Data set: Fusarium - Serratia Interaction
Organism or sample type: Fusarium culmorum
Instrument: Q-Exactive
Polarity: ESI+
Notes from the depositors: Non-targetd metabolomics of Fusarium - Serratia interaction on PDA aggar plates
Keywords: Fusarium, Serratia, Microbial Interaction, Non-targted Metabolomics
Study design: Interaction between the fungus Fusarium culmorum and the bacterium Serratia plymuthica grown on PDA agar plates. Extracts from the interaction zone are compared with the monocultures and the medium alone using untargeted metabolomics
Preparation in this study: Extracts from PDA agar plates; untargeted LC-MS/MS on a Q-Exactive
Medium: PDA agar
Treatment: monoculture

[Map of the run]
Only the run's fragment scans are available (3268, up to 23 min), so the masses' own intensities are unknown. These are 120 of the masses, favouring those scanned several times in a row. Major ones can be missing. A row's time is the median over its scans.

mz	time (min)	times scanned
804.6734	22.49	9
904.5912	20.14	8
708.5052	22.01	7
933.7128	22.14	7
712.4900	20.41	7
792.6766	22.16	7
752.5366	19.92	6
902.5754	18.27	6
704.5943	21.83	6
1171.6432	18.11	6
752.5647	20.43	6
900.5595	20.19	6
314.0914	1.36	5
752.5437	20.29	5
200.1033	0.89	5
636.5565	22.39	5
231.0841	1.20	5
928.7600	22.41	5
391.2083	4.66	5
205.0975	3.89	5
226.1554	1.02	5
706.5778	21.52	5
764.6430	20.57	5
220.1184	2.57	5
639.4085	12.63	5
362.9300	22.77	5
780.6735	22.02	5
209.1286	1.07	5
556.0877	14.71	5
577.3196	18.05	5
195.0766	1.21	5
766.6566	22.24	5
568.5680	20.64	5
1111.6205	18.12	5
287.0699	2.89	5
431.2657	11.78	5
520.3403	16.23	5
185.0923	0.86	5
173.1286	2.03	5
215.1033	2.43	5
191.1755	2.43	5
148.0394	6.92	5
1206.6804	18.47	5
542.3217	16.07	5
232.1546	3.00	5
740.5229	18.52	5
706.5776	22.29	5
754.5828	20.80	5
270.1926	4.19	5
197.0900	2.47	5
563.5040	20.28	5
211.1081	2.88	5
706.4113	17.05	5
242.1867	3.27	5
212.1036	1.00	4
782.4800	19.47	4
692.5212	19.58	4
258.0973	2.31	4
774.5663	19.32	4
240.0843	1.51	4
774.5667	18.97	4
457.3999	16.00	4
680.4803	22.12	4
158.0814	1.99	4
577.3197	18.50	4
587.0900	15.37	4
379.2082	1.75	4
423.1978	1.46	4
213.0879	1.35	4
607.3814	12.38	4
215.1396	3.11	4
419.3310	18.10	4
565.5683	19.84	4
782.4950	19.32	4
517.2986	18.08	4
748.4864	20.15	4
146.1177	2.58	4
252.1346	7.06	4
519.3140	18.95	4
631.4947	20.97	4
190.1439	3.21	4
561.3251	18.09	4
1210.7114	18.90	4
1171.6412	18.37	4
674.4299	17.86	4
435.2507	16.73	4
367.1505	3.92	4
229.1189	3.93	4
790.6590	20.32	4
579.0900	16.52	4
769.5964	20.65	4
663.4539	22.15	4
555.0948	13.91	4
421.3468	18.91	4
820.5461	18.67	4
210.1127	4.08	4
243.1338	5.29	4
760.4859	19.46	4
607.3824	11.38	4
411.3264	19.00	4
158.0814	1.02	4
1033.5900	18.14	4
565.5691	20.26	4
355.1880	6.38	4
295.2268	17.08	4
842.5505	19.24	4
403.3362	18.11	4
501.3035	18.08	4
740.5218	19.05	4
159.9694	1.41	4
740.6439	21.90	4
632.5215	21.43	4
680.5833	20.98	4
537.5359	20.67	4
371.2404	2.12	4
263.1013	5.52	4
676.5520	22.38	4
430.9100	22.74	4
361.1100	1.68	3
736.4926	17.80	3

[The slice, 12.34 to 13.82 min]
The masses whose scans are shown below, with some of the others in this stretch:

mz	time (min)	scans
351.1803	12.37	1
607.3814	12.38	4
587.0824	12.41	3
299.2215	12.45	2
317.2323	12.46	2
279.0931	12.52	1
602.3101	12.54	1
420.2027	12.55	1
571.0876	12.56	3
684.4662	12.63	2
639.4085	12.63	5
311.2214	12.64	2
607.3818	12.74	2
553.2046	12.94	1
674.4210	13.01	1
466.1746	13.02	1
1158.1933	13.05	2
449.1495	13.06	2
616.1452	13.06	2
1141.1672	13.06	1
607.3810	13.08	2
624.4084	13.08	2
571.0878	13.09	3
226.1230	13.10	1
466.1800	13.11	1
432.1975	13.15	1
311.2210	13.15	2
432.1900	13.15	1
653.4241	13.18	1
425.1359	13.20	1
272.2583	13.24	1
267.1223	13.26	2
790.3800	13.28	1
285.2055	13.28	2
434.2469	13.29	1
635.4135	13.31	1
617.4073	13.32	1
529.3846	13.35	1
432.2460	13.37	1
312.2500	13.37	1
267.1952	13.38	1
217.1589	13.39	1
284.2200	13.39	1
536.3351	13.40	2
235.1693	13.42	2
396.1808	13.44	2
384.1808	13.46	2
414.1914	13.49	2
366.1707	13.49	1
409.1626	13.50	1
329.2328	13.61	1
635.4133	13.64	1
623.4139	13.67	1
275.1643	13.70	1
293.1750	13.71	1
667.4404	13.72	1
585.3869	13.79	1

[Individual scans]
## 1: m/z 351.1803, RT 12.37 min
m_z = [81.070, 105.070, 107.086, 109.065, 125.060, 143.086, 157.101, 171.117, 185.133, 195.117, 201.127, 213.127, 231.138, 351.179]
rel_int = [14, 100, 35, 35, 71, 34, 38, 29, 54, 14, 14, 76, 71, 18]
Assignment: Ion C19H27O6+, likely [M+H]+ of C19H26O6; structure open. Class: Prenol lipids.
Peak assignments: m/z 351.179 C19H27O6+ (precursor); m/z 231.138 C15H19O2+; m/z 213.127 C15H17O+; m/z 201.127 C14H17O+; m/z 185.133 C14H17+; m/z 171.117 C13H15+; m/z 157.101 C12H13+; m/z 143.086 C11H11+; m/z 125.060 C7H9O2+; m/z 109.065 C7H9O+; m/z 107.086 C8H11+; m/z 105.070 C8H9+; m/z 81.070 C6H9+

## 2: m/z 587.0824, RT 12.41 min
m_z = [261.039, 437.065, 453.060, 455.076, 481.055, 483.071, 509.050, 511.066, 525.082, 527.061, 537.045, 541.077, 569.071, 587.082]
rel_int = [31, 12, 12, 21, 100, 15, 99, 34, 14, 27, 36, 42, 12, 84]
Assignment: The ion is C30H19O13+.
Peak assignments: m/z 587.082 C30H19O13+ (precursor); m/z 569.071 C30H17O12+ loss of H2O; m/z 541.077 C29H17O11+ loss of CH2O2; m/z 527.061 C28H15O11+ loss of C2H4O2; m/z 525.082 C29H17O10+ loss of CH2O3; m/z 511.066 C28H15O10+ loss of C2H4O3; m/z 483.071 C27H15O9+; m/z 455.076 C26H15O8+; m/z 261.039 C13H9O6+

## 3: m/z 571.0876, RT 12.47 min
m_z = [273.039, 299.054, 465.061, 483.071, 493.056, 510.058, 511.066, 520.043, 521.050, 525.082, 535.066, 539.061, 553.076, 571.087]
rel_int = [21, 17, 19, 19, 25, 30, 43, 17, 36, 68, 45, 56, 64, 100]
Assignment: Ion C30H19O12+, likely [M+H]+ of C30H18O12; structure open.
Peak assignments: m/z 571.087 C30H19O12+ (precursor); m/z 553.076 C30H17O11+ loss of H2O; m/z 539.061 C29H15O11+ loss of CH4O; m/z 525.082 C29H17O10+ loss of CH2O2; m/z 511.066 C28H15O10+ loss of C2H4O2; m/z 483.071 C27H15O9+ loss of C3H4O3; m/z 299.054 C16H11O6+; m/z 273.039 C14H9O6+

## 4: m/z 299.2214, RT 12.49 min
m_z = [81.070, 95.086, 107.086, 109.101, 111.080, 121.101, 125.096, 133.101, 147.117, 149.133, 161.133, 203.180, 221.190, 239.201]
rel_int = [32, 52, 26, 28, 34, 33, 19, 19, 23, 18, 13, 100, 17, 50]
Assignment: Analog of Avocadene 2-acetate (C=CCCCCCCCCCCCC(O)CC(CO)OC(C)=O); mass difference -30.0470, -C2H6. Ion C17H31O4+, neutral C17H30O4. The link is tentative.
Peak assignments: m/z 239.201 C15H27O2+ loss of C2H4O2; m/z 221.190 C15H25O+ loss of C2H6O3; m/z 203.180 C15H23+; m/z 161.133 C12H17+; m/z 149.133 C11H17+; m/z 147.117 C11H15+; m/z 133.101 C10H13+; m/z 125.096 C8H13O+; m/z 121.101 C9H13+; m/z 111.080 C7H11O+; m/z 109.101 C8H13+; m/z 107.086 C8H11+; m/z 95.086 C7H11+; m/z 81.070 C6H9+

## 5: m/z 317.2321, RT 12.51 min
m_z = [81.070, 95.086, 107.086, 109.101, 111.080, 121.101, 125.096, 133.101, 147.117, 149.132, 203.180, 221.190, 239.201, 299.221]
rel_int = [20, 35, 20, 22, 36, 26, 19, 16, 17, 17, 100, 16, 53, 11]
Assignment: Ion C17H33O5+, likely [M+H]+ of C17H32O5; structure open.
Peak assignments: m/z 299.221 C17H31O4+ loss of H2O; m/z 239.201 C15H27O2+ loss of C2H6O3; m/z 221.190 C15H25O+; m/z 203.180 C15H23+; m/z 149.132 C11H17+; m/z 147.117 C11H15+; m/z 133.101 C10H13+; m/z 125.096 C8H13O+; m/z 121.101 C9H13+; m/z 111.080 C7H11O+; m/z 109.101 C8H13+; m/z 107.086 C8H11+; m/z 95.086 C7H11+; m/z 81.070 C6H9+

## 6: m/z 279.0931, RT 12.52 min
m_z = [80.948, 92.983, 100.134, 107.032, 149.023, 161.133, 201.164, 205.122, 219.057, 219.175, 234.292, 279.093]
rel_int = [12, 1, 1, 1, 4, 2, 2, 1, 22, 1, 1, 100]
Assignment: The ion is C18H16OP+.

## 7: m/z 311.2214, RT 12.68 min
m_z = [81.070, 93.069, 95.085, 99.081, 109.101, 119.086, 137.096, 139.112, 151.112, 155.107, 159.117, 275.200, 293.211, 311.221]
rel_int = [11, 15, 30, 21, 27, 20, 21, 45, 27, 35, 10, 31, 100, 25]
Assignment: The ion is C18H31O4+.
Peak assignments: m/z 311.221 C18H31O4+ (precursor); m/z 293.211 C18H29O3+ loss of H2O; m/z 275.200 C18H27O2+ loss of 2 H2O; m/z 159.117 C12H15+; m/z 155.107 C9H15O2+; m/z 151.112 C10H15O+; m/z 139.112 C9H15O+; m/z 137.096 C9H13O+; m/z 119.086 C9H11+; m/z 109.101 C8H13+; m/z 99.081 C6H11O+; m/z 95.085 C7H11+; m/z 93.069 C7H9+; m/z 81.070 C6H9+

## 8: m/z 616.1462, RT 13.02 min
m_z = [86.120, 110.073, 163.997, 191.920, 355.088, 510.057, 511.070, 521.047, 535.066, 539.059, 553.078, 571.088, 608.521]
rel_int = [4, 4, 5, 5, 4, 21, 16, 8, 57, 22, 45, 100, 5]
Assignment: Precursor loses C2H7N to 571.088. Tentative formulas, best first: C32H26NO12+ 0.50. If C32H26NO12+: assigned product ions: 571.088 C30H19O12+, 553.078 C30H17O11+, 539.059 C29H15O11+.

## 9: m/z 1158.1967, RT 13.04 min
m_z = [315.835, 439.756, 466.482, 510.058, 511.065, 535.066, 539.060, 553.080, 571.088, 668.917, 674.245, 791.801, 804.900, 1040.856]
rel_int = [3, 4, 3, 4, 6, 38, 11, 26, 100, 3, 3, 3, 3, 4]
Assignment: The ion is C60H40NO24+. Another ion of the same compound would help confirm this. Some main peaks are unassigned, so the spectrum may be mixed.

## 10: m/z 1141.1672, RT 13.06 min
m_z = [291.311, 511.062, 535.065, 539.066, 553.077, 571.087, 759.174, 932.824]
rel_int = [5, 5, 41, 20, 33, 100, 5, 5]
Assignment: Tentative composition C60H37O24+. Some main peaks are unassigned, so the spectrum may be mixed.

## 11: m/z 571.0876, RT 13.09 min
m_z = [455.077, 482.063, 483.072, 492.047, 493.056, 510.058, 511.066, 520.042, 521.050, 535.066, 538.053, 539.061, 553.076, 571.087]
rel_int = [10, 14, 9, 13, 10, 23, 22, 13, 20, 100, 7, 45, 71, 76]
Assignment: Ion C30H19O12+, likely [M+H]+ of C30H18O12; structure open.
Peak assignments: m/z 571.087 C30H19O12+ (precursor); m/z 553.076 C30H17O11+ loss of H2O; m/z 539.061 C29H15O11+ loss of CH4O; m/z 511.066 C28H15O10+ loss of C2H4O2; m/z 483.072 C27H15O9+ loss of C3H4O3; m/z 482.063 C27H14O9+•; m/z 455.077 C26H15O8+

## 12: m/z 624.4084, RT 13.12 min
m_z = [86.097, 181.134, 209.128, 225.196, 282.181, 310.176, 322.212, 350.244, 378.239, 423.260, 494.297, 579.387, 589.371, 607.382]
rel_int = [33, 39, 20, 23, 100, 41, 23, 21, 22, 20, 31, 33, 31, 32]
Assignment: Ion C30H54N7O7+, likely [M+NH4]+ of C30H50N6O7; structure open. Class: Carboxylic acids and derivatives.
Chance of each structure for C30H50N6O7 [M+NH4]+: 0.23 fusahexin, CC(C)CC1NC(=O)C(C)NC(=O)C(CC(C)C)NC(=O)C(CC(C)C)NC(=O)C2CCC3OC(C)C(NC1=O)C(=O)N32; 0.77 something else
Peak assignments: m/z 607.382 C30H51N6O7+ loss of NH3; m/z 589.371 C30H49N6O6+ loss of H2O + NH3; m/z 579.387 C29H51N6O6+ loss of CH3NO; m/z 494.297 C24H40N5O6+; m/z 423.260 C21H35N4O5+; m/z 378.239 C20H32N3O4+; m/z 350.244 C19H32N3O3+; m/z 322.212 C17H28N3O3+; m/z 310.176 C15H24N3O4+; m/z 282.181 C14H24N3O3+; m/z 225.196 C13H25N2O+; m/z 209.128 C11H17N2O2+; m/z 181.134 C10H17N2O+; m/z 86.097 C5H12N+

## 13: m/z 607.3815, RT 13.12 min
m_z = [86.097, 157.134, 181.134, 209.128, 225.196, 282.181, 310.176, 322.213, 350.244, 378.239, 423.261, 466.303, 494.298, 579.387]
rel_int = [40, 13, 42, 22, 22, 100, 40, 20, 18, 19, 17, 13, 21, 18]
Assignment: Appears at about the same time as scan 12, and together they fit one molecule, C30H50N6O7, as [M+NH4]+ there and [M+H]+ here. [M+H]+ of C30H50N6O7; a weak lead is fusahexin, CC(C)CC1NC(=O)C(C)NC(=O)C(CC(C)C)NC(=O)C(CC(C)C)NC(=O)C2CCC3OC(C)C(NC1=O)C(=O)N32 or something close to it. Class: Carboxylic acids and derivatives.
Chance of each structure for C30H50N6O7 [M+H]+: 0.39 fusahexin, CC(C)CC1NC(=O)C(C)NC(=O)C(CC(C)C)NC(=O)C(CC(C)C)NC(=O)C2CCC3OC(C)C(NC1=O)C(=O)N32; 0.61 something else
Peak assignments: m/z 579.387 C29H51N6O6+ loss of CO; m/z 494.298 C24H40N5O6+; m/z 466.303 C23H40N5O5+; m/z 423.261 C21H35N4O5+; m/z 378.239 C20H32N3O4+; m/z 350.244 C19H32N3O3+; m/z 322.213 C17H28N3O3+; m/z 310.176 C15H24N3O4+; m/z 282.181 C14H24N3O3+; m/z 225.196 C13H25N2O+; m/z 209.128 C11H17N2O2+; m/z 181.134 C10H17N2O+; m/z 157.134 C8H17N2O+; m/z 86.097 C5H12N+

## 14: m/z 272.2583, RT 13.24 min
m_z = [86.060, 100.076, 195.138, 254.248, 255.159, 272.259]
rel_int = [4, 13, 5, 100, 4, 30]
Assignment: Ion C16H34NO2+, likely [M+H]+ of C16H33NO2; structure open.
Chance of each structure for C16H33NO2 [M+H]+: 0.11 CCCCCCCCCCCCN1CCOC(O)C1 (in silico); 0.89 something else
Peak assignments: m/z 272.259 C16H34NO2+ (precursor); m/z 254.248 C16H32NO+ loss of H2O; m/z 100.076 C5H10NO+

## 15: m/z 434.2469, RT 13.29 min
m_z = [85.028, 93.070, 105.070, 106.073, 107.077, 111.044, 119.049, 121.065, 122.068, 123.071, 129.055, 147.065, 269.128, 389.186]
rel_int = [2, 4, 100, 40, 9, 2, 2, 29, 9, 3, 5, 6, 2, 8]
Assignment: By mass alone: 121.065 C8H9O+, 105.070 C8H9+.

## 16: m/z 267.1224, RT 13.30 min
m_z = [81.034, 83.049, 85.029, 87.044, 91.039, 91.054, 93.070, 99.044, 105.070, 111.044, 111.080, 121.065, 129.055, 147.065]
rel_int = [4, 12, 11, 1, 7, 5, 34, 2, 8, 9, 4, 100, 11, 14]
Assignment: The ion is C14H19O5+.
Peak assignments: m/z 147.065 C6H11O4+; m/z 129.055 C6H9O3+; m/z 121.065 C8H9O+; m/z 111.080 C7H11O+; m/z 111.044 C6H7O2+; m/z 105.070 C8H9+; m/z 93.070 C7H9+; m/z 91.054 C7H7+; m/z 91.039 C3H7O3+; m/z 85.029 C4H5O2+; m/z 83.049 C5H7O+

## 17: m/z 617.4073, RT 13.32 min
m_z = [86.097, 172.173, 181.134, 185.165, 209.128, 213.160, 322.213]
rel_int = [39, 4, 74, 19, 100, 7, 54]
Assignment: By mass alone: 86.097 C5H12N+. Possible markers: 86.097 (leucine or isoleucine immonium). Tentative formulas, best first: C37H53N4O4+ 0.09.

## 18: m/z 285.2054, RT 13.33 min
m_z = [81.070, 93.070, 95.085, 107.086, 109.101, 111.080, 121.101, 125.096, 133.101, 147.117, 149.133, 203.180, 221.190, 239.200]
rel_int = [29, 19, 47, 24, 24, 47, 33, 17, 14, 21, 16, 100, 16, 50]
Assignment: Ion C16H29O4+, likely [M+H]+ of C16H28O4; structure open.
Peak assignments: m/z 239.200 C15H27O2+ loss of CH2O2; m/z 221.190 C15H25O+ loss of CH2O2 + H2O; m/z 203.180 C15H23+; m/z 149.133 C11H17+; m/z 147.117 C11H15+; m/z 133.101 C10H13+; m/z 125.096 C8H13O+; m/z 121.101 C9H13+; m/z 111.080 C7H11O+; m/z 109.101 C8H13+; m/z 107.086 C8H11+; m/z 95.085 C7H11+; m/z 93.070 C7H9+; m/z 81.070 C6H9+

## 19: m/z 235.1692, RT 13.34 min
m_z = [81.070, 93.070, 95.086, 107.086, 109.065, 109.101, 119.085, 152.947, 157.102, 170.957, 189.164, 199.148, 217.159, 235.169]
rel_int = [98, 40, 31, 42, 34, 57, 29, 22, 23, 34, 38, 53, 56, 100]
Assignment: The ion is C15H23O2+.
Peak assignments: m/z 235.169 C15H23O2+ (precursor); m/z 217.159 C15H21O+ loss of H2O; m/z 199.148 C15H19+ loss of 2 H2O; m/z 189.164 C14H21+ loss of CH2O2; m/z 157.102 C12H13+; m/z 119.085 C9H11+; m/z 109.101 C8H13+; m/z 109.065 C7H9O+; m/z 107.086 C8H11+; m/z 95.086 C7H11+; m/z 93.070 C7H9+; m/z 81.070 C6H9+

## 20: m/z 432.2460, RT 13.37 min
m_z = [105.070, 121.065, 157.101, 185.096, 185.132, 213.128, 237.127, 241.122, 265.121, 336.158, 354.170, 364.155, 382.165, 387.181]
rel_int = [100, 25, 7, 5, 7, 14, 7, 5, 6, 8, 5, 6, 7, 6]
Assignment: By mass alone: 157.101 C12H13+, 121.065 C8H9O+, 105.070 C8H9+.

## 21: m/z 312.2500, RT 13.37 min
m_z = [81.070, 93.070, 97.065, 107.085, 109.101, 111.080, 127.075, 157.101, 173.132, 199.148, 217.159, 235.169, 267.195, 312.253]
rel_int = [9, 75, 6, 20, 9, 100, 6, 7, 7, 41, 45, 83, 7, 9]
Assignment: By mass alone: 109.101 C8H13+, 107.085 C8H11+, 97.065 C6H9O+, 93.070 C7H9+, 81.070 C6H9+.

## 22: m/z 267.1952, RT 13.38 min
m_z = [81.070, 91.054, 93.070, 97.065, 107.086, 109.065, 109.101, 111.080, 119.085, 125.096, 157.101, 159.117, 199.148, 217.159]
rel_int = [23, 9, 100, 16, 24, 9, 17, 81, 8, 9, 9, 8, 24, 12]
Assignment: Ion C16H27O3+, likely [M+H]+ of C16H26O3; structure open.
Peak assignments: m/z 217.159 C15H21O+; m/z 199.148 C15H19+; m/z 125.096 C8H13O+; m/z 119.085 C9H11+; m/z 111.080 C7H11O+; m/z 109.101 C8H13+; m/z 109.065 C7H9O+; m/z 107.086 C8H11+; m/z 97.065 C6H9O+; m/z 93.070 C7H9+; m/z 91.054 C7H7+; m/z 81.070 C6H9+

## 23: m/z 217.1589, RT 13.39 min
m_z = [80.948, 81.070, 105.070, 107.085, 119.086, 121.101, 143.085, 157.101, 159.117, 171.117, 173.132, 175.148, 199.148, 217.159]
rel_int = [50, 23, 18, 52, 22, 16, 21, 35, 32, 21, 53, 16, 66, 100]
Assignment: The ion is C15H21O+.
Peak assignments: m/z 217.159 C15H21O+ (precursor); m/z 199.148 C15H19+ loss of H2O; m/z 175.148 C13H19+ loss of C2H2O; m/z 173.132 C13H17+ loss of C2H4O; m/z 171.117 C13H15+ loss of C2H6O; m/z 159.117 C12H15+ loss of C3H6O; m/z 157.101 C12H13+ loss of C3H8O; m/z 143.085 C11H11+ loss of C4H10O; m/z 121.101 C9H13+ loss of C6H8O; m/z 119.086 C9H11+ loss of C6H10O; m/z 107.085 C8H11+; m/z 105.070 C8H9+; m/z 81.070 C6H9+

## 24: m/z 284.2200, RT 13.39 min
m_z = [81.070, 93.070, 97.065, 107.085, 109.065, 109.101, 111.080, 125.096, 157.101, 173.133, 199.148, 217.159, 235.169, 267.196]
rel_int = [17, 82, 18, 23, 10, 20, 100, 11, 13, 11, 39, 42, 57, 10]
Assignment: By mass alone: 107.085 C8H11+, 81.070 C6H9+.

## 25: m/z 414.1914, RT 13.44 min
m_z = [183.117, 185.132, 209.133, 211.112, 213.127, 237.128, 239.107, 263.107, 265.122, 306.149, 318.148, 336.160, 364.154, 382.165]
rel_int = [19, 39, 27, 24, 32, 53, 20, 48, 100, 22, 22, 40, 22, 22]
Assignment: The ion is C23H28NO6+.
Peak assignments: m/z 382.165 C22H24NO5+ loss of CH4O; m/z 364.154 C22H22NO4+; m/z 336.160 C21H22NO3+ loss of C2H6O3; m/z 318.148 C21H20NO2+; m/z 306.149 C20H20NO2+; m/z 265.122 C18H17O2+; m/z 263.107 C18H15O2+; m/z 239.107 C16H15O2+; m/z 237.128 C17H17O+; m/z 213.127 C15H17O+; m/z 211.112 C15H15O+; m/z 209.133 C16H17+; m/z 185.132 C14H17+; m/z 183.117 C14H15+

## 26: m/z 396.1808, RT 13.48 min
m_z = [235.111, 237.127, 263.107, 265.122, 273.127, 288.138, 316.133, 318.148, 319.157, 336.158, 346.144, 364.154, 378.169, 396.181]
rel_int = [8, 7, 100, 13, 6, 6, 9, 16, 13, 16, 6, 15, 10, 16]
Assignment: The ion is C23H26NO5+.
Peak assignments: m/z 396.181 C23H26NO5+ (precursor); m/z 378.169 C23H24NO4+ loss of H2O; m/z 364.154 C22H22NO4+ loss of CH4O; m/z 346.144 C22H20NO3+; m/z 336.158 C21H22NO3+ loss of C2H4O2; m/z 319.157 C21H21NO2+•; m/z 318.148 C21H20NO2+ loss of C2H6O3; m/z 316.133 C21H18NO2+; m/z 288.138 C20H18NO+; m/z 273.127 C20H17O+; m/z 265.122 C18H17O2+; m/z 263.107 C18H15O2+; m/z 237.127 C17H17O+; m/z 235.111 C17H15O+

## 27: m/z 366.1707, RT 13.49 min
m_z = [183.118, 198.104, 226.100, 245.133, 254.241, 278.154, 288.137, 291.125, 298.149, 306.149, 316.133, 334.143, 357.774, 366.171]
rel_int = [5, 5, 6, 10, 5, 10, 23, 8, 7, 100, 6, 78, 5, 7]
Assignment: The ion is C22H24NO4+.
Peak assignments: m/z 366.171 C22H24NO4+ (precursor); m/z 334.143 C21H20NO3+ loss of CH4O; m/z 316.133 C21H18NO2+; m/z 306.149 C20H20NO2+ loss of C2H4O2; m/z 288.137 C20H18NO+ loss of C2H6O3; m/z 278.154 C19H20NO+ loss of C3H4O3; m/z 245.133 C19H17+

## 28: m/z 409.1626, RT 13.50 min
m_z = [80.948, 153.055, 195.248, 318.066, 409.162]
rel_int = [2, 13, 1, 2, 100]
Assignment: Tentative composition C22H26NaO6+.
Peak assignments: m/z 409.162 C22H26NaO6+ (precursor); m/z 153.055 C8H9O3+

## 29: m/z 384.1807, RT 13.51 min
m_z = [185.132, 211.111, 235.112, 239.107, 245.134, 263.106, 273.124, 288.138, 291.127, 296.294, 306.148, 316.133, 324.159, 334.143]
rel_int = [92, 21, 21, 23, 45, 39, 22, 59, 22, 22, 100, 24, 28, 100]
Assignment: Ion C22H26NO5+, likely [M+H]+ of C22H25NO5; structure open.
Peak assignments: m/z 334.143 C21H20NO3+; m/z 324.159 C20H22NO3+ loss of C2H4O2; m/z 316.133 C21H18NO2+; m/z 306.148 C20H20NO2+ loss of C2H6O3; m/z 288.138 C20H18NO+; m/z 263.106 C18H15O2+; m/z 239.107 C16H15O2+; m/z 235.112 C17H15O+; m/z 211.111 C15H15O+; m/z 185.132 C14H17+

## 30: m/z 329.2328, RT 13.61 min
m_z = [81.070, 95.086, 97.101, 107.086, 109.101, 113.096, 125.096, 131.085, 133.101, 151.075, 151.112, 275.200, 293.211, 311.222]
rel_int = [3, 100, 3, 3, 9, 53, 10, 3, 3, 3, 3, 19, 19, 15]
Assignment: The ion is C18H33O5+.
Peak assignments: m/z 311.222 C18H31O4+ loss of H2O; m/z 293.211 C18H29O3+ loss of 2 H2O; m/z 275.200 C18H27O2+ loss of 3 H2O; m/z 125.096 C8H13O+; m/z 113.096 C7H13O+; m/z 109.101 C8H13+; m/z 95.086 C7H11+

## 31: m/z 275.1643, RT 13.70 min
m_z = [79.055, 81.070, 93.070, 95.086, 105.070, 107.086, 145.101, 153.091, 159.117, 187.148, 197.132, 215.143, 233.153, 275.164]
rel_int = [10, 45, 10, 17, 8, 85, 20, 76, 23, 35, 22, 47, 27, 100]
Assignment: The ion is C17H23O3+.
Peak assignments: m/z 275.164 C17H23O3+ (precursor); m/z 233.153 C15H21O2+ loss of C2H2O; m/z 215.143 C15H19O+ loss of C2H4O2; m/z 197.132 C15H17+ loss of C2H6O3; m/z 187.148 C14H19+ loss of C3H4O3; m/z 159.117 C12H15+; m/z 153.091 C9H13O2+; m/z 145.101 C11H13+; m/z 107.086 C8H11+; m/z 105.070 C8H9+; m/z 95.086 C7H11+; m/z 93.070 C7H9+; m/z 81.070 C6H9+; m/z 79.055 C6H7+

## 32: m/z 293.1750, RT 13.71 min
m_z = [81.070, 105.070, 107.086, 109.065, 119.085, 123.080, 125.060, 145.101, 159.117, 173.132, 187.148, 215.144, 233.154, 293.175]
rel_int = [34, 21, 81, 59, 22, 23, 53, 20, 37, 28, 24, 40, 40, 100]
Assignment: Ion C17H25O4+, likely [M+H]+ of C17H24O4; structure open.
Chance of each structure for C17H24O4 [M+H]+: 0.34 Trichodermin, CC(=O)OC1CC2OC3C=C(C)CCC3(C)C1(C)C21CO1; 0.25 isotrichodermin, CC(=O)OC1CC2(C)C3(C)CCC(C)=CC3OC1C21CO1; 0.41 something else
Peak assignments: m/z 293.175 C17H25O4+ (precursor); m/z 233.154 C15H21O2+ loss of C2H4O2; m/z 215.144 C15H19O+ loss of C2H6O3; m/z 187.148 C14H19+; m/z 173.132 C13H17+; m/z 159.117 C12H15+; m/z 145.101 C11H13+; m/z 125.060 C7H9O2+; m/z 123.080 C8H11O+; m/z 119.085 C9H11+; m/z 109.065 C7H9O+; m/z 107.086 C8H11+; m/z 105.070 C8H9+; m/z 81.070 C6H9+

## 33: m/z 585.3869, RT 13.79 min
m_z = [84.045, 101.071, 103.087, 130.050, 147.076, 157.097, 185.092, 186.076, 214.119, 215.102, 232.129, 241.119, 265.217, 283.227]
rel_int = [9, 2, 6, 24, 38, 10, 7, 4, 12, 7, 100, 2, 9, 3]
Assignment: The ion is C29H53N4O8+.
Peak assignments: m/z 265.217 C17H29O2+; m/z 232.129 C9H18N3O4+; m/z 215.102 C9H15N2O4+; m/z 214.119 C9H16N3O3+; m/z 185.092 C8H13N2O3+; m/z 157.097 C7H13N2O2+; m/z 147.076 C5H11N2O3+; m/z 130.050 C5H8NO3+; m/z 103.087 C4H11N2O+; m/z 84.045 C4H6NO+

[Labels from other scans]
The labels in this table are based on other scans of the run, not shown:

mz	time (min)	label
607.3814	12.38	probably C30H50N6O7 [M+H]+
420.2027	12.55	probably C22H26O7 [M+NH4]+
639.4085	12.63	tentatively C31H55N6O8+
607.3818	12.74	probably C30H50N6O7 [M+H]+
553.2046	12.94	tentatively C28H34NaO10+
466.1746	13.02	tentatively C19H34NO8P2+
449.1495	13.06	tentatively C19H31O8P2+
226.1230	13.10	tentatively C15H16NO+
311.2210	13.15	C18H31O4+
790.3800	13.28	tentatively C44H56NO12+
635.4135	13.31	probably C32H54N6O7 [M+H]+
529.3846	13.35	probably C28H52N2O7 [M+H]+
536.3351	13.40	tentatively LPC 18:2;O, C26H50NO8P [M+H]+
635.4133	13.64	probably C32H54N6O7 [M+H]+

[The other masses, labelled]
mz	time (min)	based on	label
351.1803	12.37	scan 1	probably C19H26O6 [M+H]+
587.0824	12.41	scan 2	C30H19O13+
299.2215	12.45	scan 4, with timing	probably [M+H-H2O]+ of the molecule that gives 317.2323 (C17H32O5)
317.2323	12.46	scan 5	probably C17H32O5 [M+H]+
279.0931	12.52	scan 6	probably C18H16OP+
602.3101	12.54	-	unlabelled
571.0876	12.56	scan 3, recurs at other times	probably C30H18O12 [M+H]+ (perhaps background, or a peak's tail)
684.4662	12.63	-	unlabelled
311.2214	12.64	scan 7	C18H31O4+
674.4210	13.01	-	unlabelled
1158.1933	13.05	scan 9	probably C60H40NO24+ (the spectrum may be mixed)
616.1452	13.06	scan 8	unlabelled
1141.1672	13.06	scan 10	tentatively C60H37O24+ (the spectrum may be mixed)
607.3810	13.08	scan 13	tentatively fusahexin or an isomer, C30H50N6O7 [M+H]+
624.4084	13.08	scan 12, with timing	probably [M+NH4]+ of the molecule that gives 607.3810 (tentatively fusahexin or an isomer)
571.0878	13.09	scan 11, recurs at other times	probably C30H18O12 [M+H]+ (perhaps background, or a peak's tail)
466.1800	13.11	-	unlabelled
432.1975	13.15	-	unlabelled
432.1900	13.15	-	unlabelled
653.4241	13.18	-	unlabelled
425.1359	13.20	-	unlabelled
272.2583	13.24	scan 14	probably C16H33NO2 [M+H]+
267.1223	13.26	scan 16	C14H19O5+
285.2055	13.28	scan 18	probably C16H28O4 [M+H]+
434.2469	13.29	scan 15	unlabelled
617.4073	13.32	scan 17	unlabelled
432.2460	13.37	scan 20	unlabelled
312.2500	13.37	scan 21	unlabelled
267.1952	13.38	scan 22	probably C16H26O3 [M+H]+
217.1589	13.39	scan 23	C15H21O+
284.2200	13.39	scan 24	unlabelled
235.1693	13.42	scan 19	C15H23O2+
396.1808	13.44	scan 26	C23H26NO5+
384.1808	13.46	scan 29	probably C22H25NO5 [M+H]+
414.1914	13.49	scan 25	C23H28NO6+
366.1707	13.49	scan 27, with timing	probably [M+H-H2O]+ of the molecule that gives 384.1808 (C22H25NO5)
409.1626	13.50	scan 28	tentatively C22H26NaO6+
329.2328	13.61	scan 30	C18H33O5+
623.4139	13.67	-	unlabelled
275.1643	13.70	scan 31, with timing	probably [M+H-H2O]+ of the molecule that gives 293.1750 (C17H24O4)
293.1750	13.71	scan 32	probably C17H24O4 [M+H]+
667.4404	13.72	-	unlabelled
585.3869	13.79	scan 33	C29H53N4O8+

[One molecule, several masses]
- At 12.46 min, 2 masses probably come from one molecule, C17H32O5: 317.2323 [M+H]+ and 299.2215 [M+H-H2O]+.
- At 13.08 min, 2 masses probably come from one molecule, tentatively fusahexin or an isomer (C30H50N6O7): 607.3810 [M+H]+ and 624.4084 [M+NH4]+.
- At 13.46 min, 2 masses probably come from one molecule, C22H25NO5: 384.1808 [M+H]+ and 366.1707 [M+H-H2O]+.
- At 13.71 min, 2 masses probably come from one molecule, C17H24O4: 293.1750 [M+H]+ and 275.1643 [M+H-H2O]+.